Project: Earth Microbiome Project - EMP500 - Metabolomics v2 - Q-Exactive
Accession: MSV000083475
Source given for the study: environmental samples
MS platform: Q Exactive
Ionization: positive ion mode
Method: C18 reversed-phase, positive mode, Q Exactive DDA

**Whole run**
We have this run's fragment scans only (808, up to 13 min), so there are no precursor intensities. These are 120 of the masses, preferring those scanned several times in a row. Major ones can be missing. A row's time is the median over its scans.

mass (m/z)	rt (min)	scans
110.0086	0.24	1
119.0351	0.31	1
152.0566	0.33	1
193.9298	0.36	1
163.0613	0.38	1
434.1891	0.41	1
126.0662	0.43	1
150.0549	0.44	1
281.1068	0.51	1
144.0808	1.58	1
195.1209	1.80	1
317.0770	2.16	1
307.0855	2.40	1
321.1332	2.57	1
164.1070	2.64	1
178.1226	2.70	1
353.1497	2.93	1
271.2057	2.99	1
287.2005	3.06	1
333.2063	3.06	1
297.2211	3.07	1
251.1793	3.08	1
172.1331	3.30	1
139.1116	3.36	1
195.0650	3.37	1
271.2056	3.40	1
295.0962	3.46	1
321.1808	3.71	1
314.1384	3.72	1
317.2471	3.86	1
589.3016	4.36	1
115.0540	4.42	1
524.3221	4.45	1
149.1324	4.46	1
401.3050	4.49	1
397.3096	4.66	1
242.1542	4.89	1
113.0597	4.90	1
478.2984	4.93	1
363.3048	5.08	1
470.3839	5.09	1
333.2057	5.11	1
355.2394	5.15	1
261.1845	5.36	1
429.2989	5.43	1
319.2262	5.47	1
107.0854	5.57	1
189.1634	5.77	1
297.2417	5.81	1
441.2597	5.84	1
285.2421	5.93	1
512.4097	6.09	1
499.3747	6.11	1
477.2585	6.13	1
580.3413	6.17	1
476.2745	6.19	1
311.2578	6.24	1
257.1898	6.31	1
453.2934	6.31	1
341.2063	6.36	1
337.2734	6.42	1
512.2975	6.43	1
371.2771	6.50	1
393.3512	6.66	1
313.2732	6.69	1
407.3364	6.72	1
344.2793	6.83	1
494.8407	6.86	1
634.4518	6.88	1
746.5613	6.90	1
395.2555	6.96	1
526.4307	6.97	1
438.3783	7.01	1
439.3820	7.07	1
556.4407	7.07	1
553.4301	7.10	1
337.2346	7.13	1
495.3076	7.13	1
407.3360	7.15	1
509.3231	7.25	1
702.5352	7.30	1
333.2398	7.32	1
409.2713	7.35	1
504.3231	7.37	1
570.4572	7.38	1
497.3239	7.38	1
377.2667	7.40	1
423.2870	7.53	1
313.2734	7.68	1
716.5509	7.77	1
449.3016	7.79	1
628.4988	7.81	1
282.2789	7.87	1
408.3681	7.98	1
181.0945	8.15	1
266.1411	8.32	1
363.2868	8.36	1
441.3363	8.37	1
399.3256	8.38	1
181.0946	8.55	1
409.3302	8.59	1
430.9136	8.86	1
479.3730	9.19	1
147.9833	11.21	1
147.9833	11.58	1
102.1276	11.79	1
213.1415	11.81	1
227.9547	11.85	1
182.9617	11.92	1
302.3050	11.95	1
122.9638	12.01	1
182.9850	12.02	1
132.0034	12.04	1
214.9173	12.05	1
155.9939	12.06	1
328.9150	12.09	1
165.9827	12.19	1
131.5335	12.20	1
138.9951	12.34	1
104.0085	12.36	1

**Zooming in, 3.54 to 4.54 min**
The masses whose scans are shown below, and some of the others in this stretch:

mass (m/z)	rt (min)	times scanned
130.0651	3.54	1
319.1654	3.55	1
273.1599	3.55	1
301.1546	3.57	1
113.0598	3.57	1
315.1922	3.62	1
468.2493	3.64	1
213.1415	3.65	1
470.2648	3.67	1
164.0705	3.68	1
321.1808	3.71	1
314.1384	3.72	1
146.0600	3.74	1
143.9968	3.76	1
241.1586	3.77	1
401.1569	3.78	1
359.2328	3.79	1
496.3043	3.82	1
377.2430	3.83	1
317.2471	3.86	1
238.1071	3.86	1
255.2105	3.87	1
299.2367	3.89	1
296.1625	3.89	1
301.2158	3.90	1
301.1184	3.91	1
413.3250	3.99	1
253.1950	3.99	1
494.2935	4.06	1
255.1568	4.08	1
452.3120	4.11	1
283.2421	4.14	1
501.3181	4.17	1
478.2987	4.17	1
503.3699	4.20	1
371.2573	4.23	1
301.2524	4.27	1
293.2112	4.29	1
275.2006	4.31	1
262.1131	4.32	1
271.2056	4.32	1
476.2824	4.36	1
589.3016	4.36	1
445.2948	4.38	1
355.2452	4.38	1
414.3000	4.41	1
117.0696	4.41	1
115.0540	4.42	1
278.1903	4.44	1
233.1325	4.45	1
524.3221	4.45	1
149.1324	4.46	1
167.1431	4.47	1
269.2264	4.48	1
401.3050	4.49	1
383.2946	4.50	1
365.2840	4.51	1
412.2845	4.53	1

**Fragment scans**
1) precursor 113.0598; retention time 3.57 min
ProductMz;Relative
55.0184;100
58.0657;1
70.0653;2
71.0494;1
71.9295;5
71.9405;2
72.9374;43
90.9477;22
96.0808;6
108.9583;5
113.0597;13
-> Composition C6H9O2+; not identified further. This scan alone may not settle the call.
Peaks:
- 113.0597 = precursor
- 55.0184 = C3H3O+ (C3H6O lost)
Chance of each structure for C6H10O3 [M+H-H2O]+:
- 2-hydroxypropyl prop-2-enoate, C=CC(=O)OCC(C)O: 0.08
- 3-hydroxypropyl prop-2-enoate, C=CC(=O)OCCCO: 0.03
- something else: 0.89

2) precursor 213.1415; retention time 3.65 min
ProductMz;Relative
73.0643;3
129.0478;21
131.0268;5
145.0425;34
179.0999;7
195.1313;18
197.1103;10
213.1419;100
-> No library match. No confident formula. Mass differences fit H2O to 195.1313.

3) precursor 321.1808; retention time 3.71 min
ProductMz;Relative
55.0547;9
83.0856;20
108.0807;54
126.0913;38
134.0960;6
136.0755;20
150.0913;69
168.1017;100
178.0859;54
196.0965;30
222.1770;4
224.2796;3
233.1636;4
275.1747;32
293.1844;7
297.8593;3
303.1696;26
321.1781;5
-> C17H25N2O4+; most likely C17H24N2O4 as [M+H]+. No structure assigned.
Peaks:
- 321.1781 = precursor
- 303.1696 = C17H23N2O3+ (H2O lost)
- 275.1747 = C16H23N2O2+ (CH2O2 lost)
- 196.0965 = C10H14NO3+ (C7H11NO lost)
- 178.0859 = C10H12NO2+ (C7H13NO2 lost)
- 168.1017 = C9H14NO2+ (C8H11NO2 lost)
- 150.0913 = C9H12NO+ (C8H13NO3 lost)
- 136.0755 = C8H10NO+ (C9H15NO3 lost)
- 134.0960 = C9H12N+ (C8H13NO4 lost)
- 126.0913 = C7H12NO+ (C10H13NO3 lost)
- 108.0807 = C7H10N+
- 83.0856 = C6H11+
- 55.0547 = C4H7+

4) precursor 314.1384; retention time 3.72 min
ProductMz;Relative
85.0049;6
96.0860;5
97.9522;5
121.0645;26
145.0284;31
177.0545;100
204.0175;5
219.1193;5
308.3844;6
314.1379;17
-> Composition C18H20NO4+; not identified further. Likely class: Phenols.
Peaks:
- 314.1379 = precursor
- 177.0545 = C10H9O3+ (C8H11NO lost)
- 145.0284 = C9H5O2+ (C9H15NO2 lost)
- 121.0645 = C8H9O+ (C10H11NO3 lost)

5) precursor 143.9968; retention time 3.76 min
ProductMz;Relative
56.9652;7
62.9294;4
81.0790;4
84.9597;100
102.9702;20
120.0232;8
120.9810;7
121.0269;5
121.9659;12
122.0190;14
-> Reads as inorganic or metal-containing ion.

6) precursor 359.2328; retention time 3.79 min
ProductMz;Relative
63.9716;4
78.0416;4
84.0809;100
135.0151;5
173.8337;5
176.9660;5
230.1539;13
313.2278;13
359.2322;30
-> Composition C21H31N2O3+; not identified further.
Peaks:
- 359.2322 = precursor
- 313.2278 = C20H29N2O+ (CH2O2 lost)
- 230.1539 = C15H20NO+ (C6H11NO2 lost)
- 84.0809 = C5H10N+

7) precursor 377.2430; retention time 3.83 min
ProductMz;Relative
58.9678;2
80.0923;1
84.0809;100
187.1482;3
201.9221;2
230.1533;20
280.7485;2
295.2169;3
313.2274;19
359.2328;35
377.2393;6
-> Ion formula probably C21H33N2O4+.
Peaks:
- 377.2393 = precursor
- 359.2328 = C21H31N2O3+ (H2O lost)
- 313.2274 = C20H29N2O+ (CH2O2 + H2O lost)
- 230.1533 = C15H20NO+ (C6H13NO3 lost)
- 84.0809 = C5H10N+

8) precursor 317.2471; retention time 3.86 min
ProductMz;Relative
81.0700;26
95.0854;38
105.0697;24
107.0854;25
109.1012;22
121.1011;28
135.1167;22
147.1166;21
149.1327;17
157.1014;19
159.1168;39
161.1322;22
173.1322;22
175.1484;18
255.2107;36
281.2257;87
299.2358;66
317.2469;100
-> C21H33O2+; most likely C21H32O2 as [M+H]+. No structure assigned. Likely class: Steroids and steroid derivatives.
Peaks:
- 317.2469 = precursor
- 299.2358 = C21H31O+ (H2O lost)
- 281.2257 = C21H29+ (2 H2O lost)
- 255.2107 = C19H27+ (C2H6O2 lost)
- 175.1484 = C13H19+ (C8H14O2 lost)
- 173.1322 = C13H17+ (C8H16O2 lost)
- 161.1322 = C12H17+ (C9H16O2 lost)
- 159.1168 = C12H15+ (C9H18O2 lost)
- 157.1014 = C12H13+ (C9H20O2 lost)
- 149.1327 = C11H17+ (C10H16O2 lost)
- 147.1166 = C11H15+ (C10H18O2 lost)
- 135.1167 = C10H15+ (C11H18O2 lost)
- 121.1011 = C9H13+ (C12H20O2 lost)
- 109.1012 = C8H13+
- 107.0854 = C8H11+
- 105.0697 = C8H9+
- 95.0854 = C7H11+
- 81.0700 = C6H9+

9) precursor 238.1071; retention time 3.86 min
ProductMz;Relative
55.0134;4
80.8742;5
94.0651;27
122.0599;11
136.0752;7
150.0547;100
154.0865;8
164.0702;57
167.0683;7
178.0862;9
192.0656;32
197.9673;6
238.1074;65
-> Composition C12H16NO4+; not identified further.
Peaks:
- 238.1074 = precursor
- 192.0656 = C10H10NO3+ (C2H6O lost)
- 178.0862 = C10H12NO2+ (C2H4O2 lost)
- 164.0702 = C9H10NO2+ (C3H6O2 lost)
- 154.0865 = C8H12NO2+ (C4H4O2 lost)
- 150.0547 = C8H8NO2+ (C4H8O2 lost)
- 136.0752 = C8H10NO+ (C4H6O3 lost)
- 122.0599 = C7H8NO+ (C5H8O3 lost)
- 94.0651 = C6H8N+ (C6H8O4 lost)

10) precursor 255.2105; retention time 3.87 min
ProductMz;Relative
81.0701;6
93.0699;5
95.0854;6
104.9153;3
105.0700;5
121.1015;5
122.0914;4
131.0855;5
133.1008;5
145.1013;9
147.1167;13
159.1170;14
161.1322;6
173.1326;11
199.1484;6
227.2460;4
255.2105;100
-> Composition C19H27+; not identified further. Likely class: Steroids and steroid derivatives.
Peaks:
- 255.2105 = precursor
- 199.1484 = C15H19+ (C4H8 lost)
- 173.1326 = C13H17+ (C6H10 lost)
- 161.1322 = C12H17+ (C7H10 lost)
- 159.1170 = C12H15+ (C7H12 lost)
- 147.1167 = C11H15+ (C8H12 lost)
- 145.1013 = C11H13+ (C8H14 lost)
- 133.1008 = C10H13+ (C9H14 lost)
- 131.0855 = C10H11+ (C9H16 lost)
- 121.1015 = C9H13+ (C10H14 lost)
- 105.0700 = C8H9+ (C11H18 lost)
- 95.0854 = C7H11+ (C12H16 lost)
- 93.0699 = C7H9+ (C12H18 lost)
- 81.0701 = C6H9+ (C13H18 lost)

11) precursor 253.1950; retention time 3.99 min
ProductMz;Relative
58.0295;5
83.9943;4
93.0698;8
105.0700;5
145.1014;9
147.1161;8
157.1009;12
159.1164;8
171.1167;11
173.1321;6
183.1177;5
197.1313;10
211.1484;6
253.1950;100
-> Composition C19H25+; not identified further.
Peaks:
- 253.1950 = precursor
- 211.1484 = C16H19+ (C3H6 lost)
- 183.1177 = C14H15+ (C5H10 lost)
- 173.1321 = C13H17+ (C6H8 lost)
- 171.1167 = C13H15+ (C6H10 lost)
- 159.1164 = C12H15+ (C7H10 lost)
- 157.1009 = C12H13+ (C7H12 lost)
- 147.1161 = C11H15+ (C8H10 lost)
- 145.1014 = C11H13+ (C8H12 lost)
- 105.0700 = C8H9+ (C11H16 lost)
- 93.0698 = C7H9+ (C12H16 lost)

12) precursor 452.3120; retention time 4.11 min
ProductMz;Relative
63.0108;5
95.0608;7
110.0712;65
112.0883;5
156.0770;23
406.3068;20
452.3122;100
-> C24H42N3O5+; most likely C24H41N3O5 as [M+H]+. No structure assigned. Likely class: Carboxylic acids and derivatives.
Peaks:
- 452.3122 = precursor
- 406.3068 = C23H40N3O3+ (CH2O2 lost)
- 156.0770 = C6H10N3O2+
- 110.0712 = C5H8N3+
- 95.0608 = C5H7N2+
Chance of each structure for C24H41N3O5 [M+H]+:
- O=C(O)CCCCCCCCCCCCCCCCC(=O)NC(Cc1cnc[nH]1)C(=O)O (in silico): 0.12
- O=C(CCCCCCCC1OC1CCCCCCCCO)NC(Cc1cnc[nH]1)C(=O)O (in silico): 0.04
- something else: 0.84

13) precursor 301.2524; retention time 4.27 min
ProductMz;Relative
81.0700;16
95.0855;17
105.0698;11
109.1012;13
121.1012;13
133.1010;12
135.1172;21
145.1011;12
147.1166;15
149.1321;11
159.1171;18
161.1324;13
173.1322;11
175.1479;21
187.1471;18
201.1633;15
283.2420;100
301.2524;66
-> Composition C21H33O+; not identified further. Likely class: Steroids and steroid derivatives.
Peaks:
- 301.2524 = precursor
- 283.2420 = C21H31+ (H2O lost)
- 201.1633 = C15H21+ (C6H12O lost)
- 187.1471 = C14H19+ (C7H14O lost)
- 175.1479 = C13H19+ (C8H14O lost)
- 173.1322 = C13H17+ (C8H16O lost)
- 161.1324 = C12H17+ (C9H16O lost)
- 159.1171 = C12H15+ (C9H18O lost)
- 149.1321 = C11H17+ (C10H16O lost)
- 147.1166 = C11H15+ (C10H18O lost)
- 145.1011 = C11H13+ (C10H20O lost)
- 135.1172 = C10H15+ (C11H18O lost)
- 133.1010 = C10H13+ (C11H20O lost)
- 121.1012 = C9H13+ (C12H20O lost)
- 109.1012 = C8H13+ (C13H20O lost)
- 105.0698 = C8H9+ (C13H24O lost)
- 95.0855 = C7H11+
- 81.0700 = C6H9+

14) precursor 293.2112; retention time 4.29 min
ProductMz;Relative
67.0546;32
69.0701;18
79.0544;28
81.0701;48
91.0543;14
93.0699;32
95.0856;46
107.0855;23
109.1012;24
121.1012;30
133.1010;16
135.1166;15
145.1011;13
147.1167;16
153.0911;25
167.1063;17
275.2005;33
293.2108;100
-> Composition C18H29O3+; not identified further. Likely class: Fatty Acyls.
Peaks:
- 293.2108 = precursor
- 275.2005 = C18H27O2+ (H2O lost)
- 167.1063 = C10H15O2+ (C8H14O lost)
- 153.0911 = C9H13O2+ (C9H16O lost)
- 147.1167 = C11H15+ (C7H14O3 lost)
- 145.1011 = C11H13+ (C7H16O3 lost)
- 135.1166 = C10H15+ (C8H14O3 lost)
- 133.1010 = C10H13+ (C8H16O3 lost)
- 121.1012 = C9H13+ (C9H16O3 lost)
- 109.1012 = C8H13+ (C10H16O3 lost)
- 107.0855 = C8H11+ (C10H18O3 lost)
- 95.0856 = C7H11+ (C11H18O3 lost)
- 93.0699 = C7H9+
- 91.0543 = C7H7+
- 81.0701 = C6H9+
- 79.0544 = C6H7+
- 69.0701 = C5H9+
- 67.0546 = C5H7+

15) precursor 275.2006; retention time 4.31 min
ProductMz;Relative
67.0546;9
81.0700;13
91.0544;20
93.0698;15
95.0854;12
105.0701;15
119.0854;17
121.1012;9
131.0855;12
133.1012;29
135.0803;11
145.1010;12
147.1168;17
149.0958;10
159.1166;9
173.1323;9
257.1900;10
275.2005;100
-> Composition C18H27O2+; not identified further. Likely class: Fatty Acyls.
Peaks:
- 275.2005 = precursor
- 257.1900 = C18H25O+ (H2O lost)
- 173.1323 = C13H17+ (C5H10O2 lost)
- 159.1166 = C12H15+ (C6H12O2 lost)
- 149.0958 = C10H13O+ (C8H14O lost)
- 147.1168 = C11H15+ (C7H12O2 lost)
- 145.1010 = C11H13+ (C7H14O2 lost)
- 135.0803 = C9H11O+ (C9H16O lost)
- 133.1012 = C10H13+ (C8H14O2 lost)
- 131.0855 = C10H11+ (C8H16O2 lost)
- 121.1012 = C9H13+ (C9H14O2 lost)
- 119.0854 = C9H11+ (C9H16O2 lost)
- 105.0701 = C8H9+ (C10H18O2 lost)
- 95.0854 = C7H11+ (C11H16O2 lost)
- 93.0698 = C7H9+ (C11H18O2 lost)
- 91.0544 = C7H7+ (C11H20O2 lost)
- 81.0700 = C6H9+ (C12H18O2 lost)
- 67.0546 = C5H7+

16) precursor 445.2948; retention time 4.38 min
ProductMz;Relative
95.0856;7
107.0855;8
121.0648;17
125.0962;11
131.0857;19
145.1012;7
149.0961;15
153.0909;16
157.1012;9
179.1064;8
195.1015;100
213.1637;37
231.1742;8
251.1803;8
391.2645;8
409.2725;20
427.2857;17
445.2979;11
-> Composition C27H41O5+; not identified further.
Peaks:
- 445.2979 = precursor
- 409.2725 = C27H37O3+ (2 H2O lost)
- 251.1803 = C19H23+ (C8H18O5 lost)
- 231.1742 = C16H23O+
- 213.1637 = C16H21+
- 195.1015 = C11H15O3+
- 179.1064 = C11H15O2+
- 157.1012 = C12H13+
- 153.0909 = C9H13O2+
- 149.0961 = C10H13O+
- 145.1012 = C11H13+
- 131.0857 = C10H11+
- 125.0962 = C8H13O+
- 121.0648 = C8H9O+
- 107.0855 = C8H11+
- 95.0856 = C7H11+

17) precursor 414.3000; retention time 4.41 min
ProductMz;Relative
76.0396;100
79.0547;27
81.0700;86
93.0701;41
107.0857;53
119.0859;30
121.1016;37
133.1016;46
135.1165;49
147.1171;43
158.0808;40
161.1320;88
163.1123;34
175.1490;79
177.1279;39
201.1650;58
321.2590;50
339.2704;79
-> Composition C26H40NO3+; not identified further. Likely class: Steroids and steroid derivatives.
Peaks:
- 177.1279 = C12H17O+
- 175.1490 = C13H19+
- 163.1123 = C11H15O+
- 161.1320 = C12H17+
- 158.0808 = C7H12NO3+
- 147.1171 = C11H15+
- 135.1165 = C10H15+
- 133.1016 = C10H13+
- 121.1016 = C9H13+
- 119.0859 = C9H11+
- 107.0857 = C8H11+
- 93.0701 = C7H9+
- 81.0700 = C6H9+
- 79.0547 = C6H7+
- 76.0396 = C2H6NO2+

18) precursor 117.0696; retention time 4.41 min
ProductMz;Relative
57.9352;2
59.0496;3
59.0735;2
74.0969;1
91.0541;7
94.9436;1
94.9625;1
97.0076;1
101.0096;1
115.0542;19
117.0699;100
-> Composition C9H9+; not identified further.

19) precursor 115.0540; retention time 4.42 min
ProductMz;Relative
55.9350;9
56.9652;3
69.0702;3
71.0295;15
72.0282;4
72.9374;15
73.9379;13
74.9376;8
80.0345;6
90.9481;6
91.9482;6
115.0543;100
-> Reads as inorganic or metal-containing ion. This scan alone may not settle the call.

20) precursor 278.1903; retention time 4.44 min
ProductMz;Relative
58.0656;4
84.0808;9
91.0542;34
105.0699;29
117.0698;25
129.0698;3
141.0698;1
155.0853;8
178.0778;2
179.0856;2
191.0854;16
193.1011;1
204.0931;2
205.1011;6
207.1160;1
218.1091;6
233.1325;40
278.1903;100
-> Putatively Amitriptyline (C20H23N, [M+H]+): c1cccc2c1CCc1ccccc1C2=CCCN(C)C. Class: Dibenzocycloheptenes.
Peaks:
- 278.1903 = precursor
- 233.1325 = C18H17+ (C2H7N lost)
- 218.1091 = C17H14+•
- 207.1160 = C16H15+ (piece *C=C1c2ccccc2CCc2ccccc21)
- 205.1011 = C16H13+ (piece *C=C1c2ccccc2CCc2ccccc21)
- 193.1011 = C15H13+ (C5H11N lost)
- 191.0854 = C15H11+ (C5H13N lost)
- 179.0856 = C14H11+ (C6H13N lost)
- 155.0853 = C12H11+ (C8H13N lost)
- 141.0698 = C11H9+ (C9H15N lost)
- 129.0698 = C10H9+ (C10H15N lost)
- 117.0698 = C9H9+ (C11H15N lost)
- 105.0699 = C8H9+ (C12H15N lost)
- 91.0542 = C7H7+ benzyl/tropylium
- 84.0808 = C5H10N+ (C15H14 lost)
- 58.0656 = C3H8N+ dimethyliminium

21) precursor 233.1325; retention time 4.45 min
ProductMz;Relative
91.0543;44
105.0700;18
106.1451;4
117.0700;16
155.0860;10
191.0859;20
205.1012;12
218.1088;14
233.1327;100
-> Composition C18H17+; not identified further.
Peaks:
- 233.1327 = precursor
- 218.1088 = C17H14+•
- 205.1012 = C16H13+ (C2H4 lost)
- 191.0859 = C15H11+ (C3H6 lost)
- 155.0860 = C12H11+ (C6H6 lost)
- 117.0700 = C9H9+ (C9H8 lost)
- 105.0700 = C8H9+ (C10H8 lost)
- 91.0543 = C7H7+ (C11H10 lost)

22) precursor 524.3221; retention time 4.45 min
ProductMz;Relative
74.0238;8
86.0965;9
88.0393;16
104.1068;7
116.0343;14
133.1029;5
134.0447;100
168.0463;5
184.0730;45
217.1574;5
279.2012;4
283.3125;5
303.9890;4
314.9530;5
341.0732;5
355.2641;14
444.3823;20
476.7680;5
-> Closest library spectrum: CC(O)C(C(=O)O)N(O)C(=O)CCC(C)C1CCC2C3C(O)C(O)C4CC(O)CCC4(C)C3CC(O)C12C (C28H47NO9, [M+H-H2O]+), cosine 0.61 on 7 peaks; too weak to name it. Ranked ion formulas (unconfirmed): C28H46NO8+ 0.41. Small ions: 116.0343 C4H6NO3+, 104.1068 C5H14NO+, 88.0393 C3H6NO2+, 86.0965 C5H12N+, 74.0238 C2H4NO2+.

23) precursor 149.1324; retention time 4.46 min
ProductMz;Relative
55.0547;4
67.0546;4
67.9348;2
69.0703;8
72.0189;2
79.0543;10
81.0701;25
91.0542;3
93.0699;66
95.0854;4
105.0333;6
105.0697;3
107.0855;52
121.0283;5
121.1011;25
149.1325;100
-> Composition C11H17+; not identified further.
Peaks:
- 149.1325 = precursor
- 121.1011 = C9H13+ (C2H4 lost)
- 107.0855 = C8H11+ (C3H6 lost)
- 105.0697 = C8H9+ (C3H8 lost)
- 95.0854 = C7H11+ (C4H6 lost)
- 93.0699 = C7H9+ (C4H8 lost)
- 91.0542 = C7H7+ (C4H10 lost)
- 81.0701 = C6H9+ (C5H8 lost)
- 79.0543 = C6H7+ (C5H10 lost)
- 69.0703 = C5H9+ (C6H8 lost)
- 67.0546 = C5H7+ (C6H10 lost)
- 55.0547 = C4H7+ (C7H10 lost)

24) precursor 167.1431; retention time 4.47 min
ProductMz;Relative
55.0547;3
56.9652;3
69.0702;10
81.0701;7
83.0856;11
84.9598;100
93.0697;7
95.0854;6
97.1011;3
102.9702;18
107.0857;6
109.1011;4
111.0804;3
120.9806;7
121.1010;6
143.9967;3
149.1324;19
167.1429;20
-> Composition C11H19O+; not identified further. Some main peaks are unassigned, so the spectrum may be mixed.

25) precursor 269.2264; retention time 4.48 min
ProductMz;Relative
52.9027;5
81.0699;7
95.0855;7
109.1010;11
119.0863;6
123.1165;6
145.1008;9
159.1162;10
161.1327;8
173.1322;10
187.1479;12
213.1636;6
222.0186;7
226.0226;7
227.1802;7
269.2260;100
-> Composition C20H29+; not identified further.
Peaks:
- 269.2260 = precursor
- 227.1802 = C17H23+ (C3H6 lost)
- 213.1636 = C16H21+ (C4H8 lost)
- 187.1479 = C14H19+ (C6H10 lost)
- 173.1322 = C13H17+ (C7H12 lost)
- 161.1327 = C12H17+ (C8H12 lost)
- 159.1162 = C12H15+ (C8H14 lost)
- 145.1008 = C11H13+ (C9H16 lost)
- 123.1165 = C9H15+ (C11H14 lost)
- 119.0863 = C9H11+ (C11H18 lost)
- 109.1010 = C8H13+ (C12H16 lost)
- 95.0855 = C7H11+ (C13H18 lost)
- 81.0699 = C6H9+ (C14H20 lost)

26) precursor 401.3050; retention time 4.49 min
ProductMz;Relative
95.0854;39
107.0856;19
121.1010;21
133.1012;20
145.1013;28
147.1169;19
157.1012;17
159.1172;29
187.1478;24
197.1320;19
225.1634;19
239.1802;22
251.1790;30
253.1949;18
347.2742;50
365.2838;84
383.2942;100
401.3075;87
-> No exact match. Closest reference: 5beta-Bufol, CC(CCCC(C)(O)CO)C1CCC2C3C(O)CC4CC(O)CCC4(C)C3CC(O)C12C ([M+H-2H2O]+ 417.3363), shifted by -16.0313 (-CH4). (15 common, 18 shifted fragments) That gives C26H41O3+. The link is tentative.
Peaks:
- 401.3075 = precursor
- 383.2942 = C26H39O2+ (H2O lost)
- 365.2838 = C26H37O+ (2 H2O lost)
- 347.2742 = C26H35+ (3 H2O lost)
- 253.1949 = C19H25+ (C7H16O3 lost)
- 239.1802 = C18H23+ (C8H18O3 lost)
- 225.1634 = C17H21+ (C9H20O3 lost)
- 197.1320 = C15H17+
- 187.1478 = C14H19+
- 159.1172 = C12H15+
- 157.1012 = C12H13+
- 147.1169 = C11H15+
- 145.1013 = C11H13+
- 133.1012 = C10H13+
- 121.1010 = C9H13+
- 107.0856 = C8H11+
- 95.0854 = C7H11+

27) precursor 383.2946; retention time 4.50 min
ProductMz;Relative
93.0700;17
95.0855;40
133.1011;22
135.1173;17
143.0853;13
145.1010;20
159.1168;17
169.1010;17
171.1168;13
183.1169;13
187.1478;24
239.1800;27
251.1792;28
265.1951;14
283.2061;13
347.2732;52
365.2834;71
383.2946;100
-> Composition C26H39O2+; not identified further. Likely class: Steroids and steroid derivatives.
Peaks:
- 383.2946 = precursor
- 365.2834 = C26H37O+ (H2O lost)
- 347.2732 = C26H35+ (2 H2O lost)
- 283.2061 = C20H27O+ (C6H12O lost)
- 265.1951 = C20H25+ (C6H14O2 lost)
- 251.1792 = C19H23+ (C7H16O2 lost)
- 239.1800 = C18H23+ (C8H16O2 lost)
- 187.1478 = C14H19+ (C12H20O2 lost)
- 183.1169 = C14H15+
- 171.1168 = C13H15+
- 169.1010 = C13H13+
- 159.1168 = C12H15+
- 145.1010 = C11H13+
- 143.0853 = C11H11+
- 135.1173 = C10H15+
- 133.1011 = C10H13+
- 95.0855 = C7H11+
- 93.0700 = C7H9+

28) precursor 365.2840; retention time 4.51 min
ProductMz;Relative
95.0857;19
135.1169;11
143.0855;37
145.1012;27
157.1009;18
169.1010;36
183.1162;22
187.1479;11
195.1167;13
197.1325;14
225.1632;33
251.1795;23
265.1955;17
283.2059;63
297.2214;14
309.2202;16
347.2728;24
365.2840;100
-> Composition C26H37O+; not identified further.
Peaks:
- 365.2840 = precursor
- 347.2728 = C26H35+ (H2O lost)
- 309.2202 = C22H29O+ (C4H8 lost)
- 297.2214 = C21H29O+ (C5H8 lost)
- 283.2059 = C20H27O+ (C6H10 lost)
- 265.1955 = C20H25+ (C6H12O lost)
- 251.1795 = C19H23+ (C7H14O lost)
- 225.1632 = C17H21+ (C9H16O lost)
- 197.1325 = C15H17+ (C11H20O lost)
- 195.1167 = C15H15+ (C11H22O lost)
- 187.1479 = C14H19+ (C12H18O lost)
- 183.1162 = C14H15+ (C12H22O lost)
- 169.1010 = C13H13+ (C13H24O lost)
- 157.1009 = C12H13+
- 145.1012 = C11H13+
- 143.0855 = C11H11+
- 135.1169 = C10H15+
- 95.0857 = C7H11+

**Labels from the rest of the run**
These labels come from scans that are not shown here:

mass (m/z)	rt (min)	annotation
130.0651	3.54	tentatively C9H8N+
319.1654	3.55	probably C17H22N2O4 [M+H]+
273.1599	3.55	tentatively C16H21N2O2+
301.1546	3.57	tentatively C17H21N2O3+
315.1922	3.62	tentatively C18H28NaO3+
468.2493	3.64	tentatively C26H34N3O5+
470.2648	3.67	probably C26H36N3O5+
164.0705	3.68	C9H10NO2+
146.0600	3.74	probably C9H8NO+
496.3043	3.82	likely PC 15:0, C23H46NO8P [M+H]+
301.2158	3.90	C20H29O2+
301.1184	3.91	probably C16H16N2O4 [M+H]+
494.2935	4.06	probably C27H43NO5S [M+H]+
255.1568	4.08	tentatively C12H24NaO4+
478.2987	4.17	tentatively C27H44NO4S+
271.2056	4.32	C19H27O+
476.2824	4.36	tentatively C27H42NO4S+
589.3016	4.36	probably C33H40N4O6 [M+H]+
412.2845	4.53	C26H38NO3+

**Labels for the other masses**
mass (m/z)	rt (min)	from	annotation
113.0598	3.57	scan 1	probably C6H9O2+
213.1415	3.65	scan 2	unknown
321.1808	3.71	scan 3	probably C17H24N2O4 [M+H]+
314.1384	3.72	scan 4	C18H20NO4+
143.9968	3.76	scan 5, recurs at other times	probably an inorganic or metal-containing ion (perhaps background, or a peak's tail)
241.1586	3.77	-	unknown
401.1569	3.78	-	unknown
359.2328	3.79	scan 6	C21H31N2O3+
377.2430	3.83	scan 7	tentatively C21H33N2O4+
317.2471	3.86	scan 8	probably C21H32O2 [M+H]+
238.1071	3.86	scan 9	C12H16NO4+
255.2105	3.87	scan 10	C19H27+
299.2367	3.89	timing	probably [M+H-H2O]+ of the molecule that gives 317.2471 (C21H32O2)
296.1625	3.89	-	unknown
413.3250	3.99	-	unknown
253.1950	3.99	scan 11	C19H25+
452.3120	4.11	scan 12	probably C24H41N3O5 [M+H]+
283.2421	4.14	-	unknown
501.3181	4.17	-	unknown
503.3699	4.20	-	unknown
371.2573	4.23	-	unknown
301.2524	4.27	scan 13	C21H33O+
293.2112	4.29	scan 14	C18H29O3+
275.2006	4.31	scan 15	C18H27O2+
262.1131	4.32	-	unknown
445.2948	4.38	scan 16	C27H41O5+
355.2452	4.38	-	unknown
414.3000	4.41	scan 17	C26H40NO3+
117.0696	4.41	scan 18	probably C9H9+
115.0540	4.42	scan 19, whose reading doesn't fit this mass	unknown
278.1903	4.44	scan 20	putatively Amitriptyline, C20H23N [M+H]+
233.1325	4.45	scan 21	C18H17+
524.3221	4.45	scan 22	unknown
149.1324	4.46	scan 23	C11H17+
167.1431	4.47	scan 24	probably C11H19O+ (the spectrum may be mixed)
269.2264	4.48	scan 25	C20H29+
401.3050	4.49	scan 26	C26H41O3+
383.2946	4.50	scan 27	C26H39O2+
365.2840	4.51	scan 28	C26H37O+

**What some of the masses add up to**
- At 3.86 min, 2 masses probably come from one molecule, C21H32O2: 317.2471 [M+H]+ and 299.2367 [M+H-H2O]+.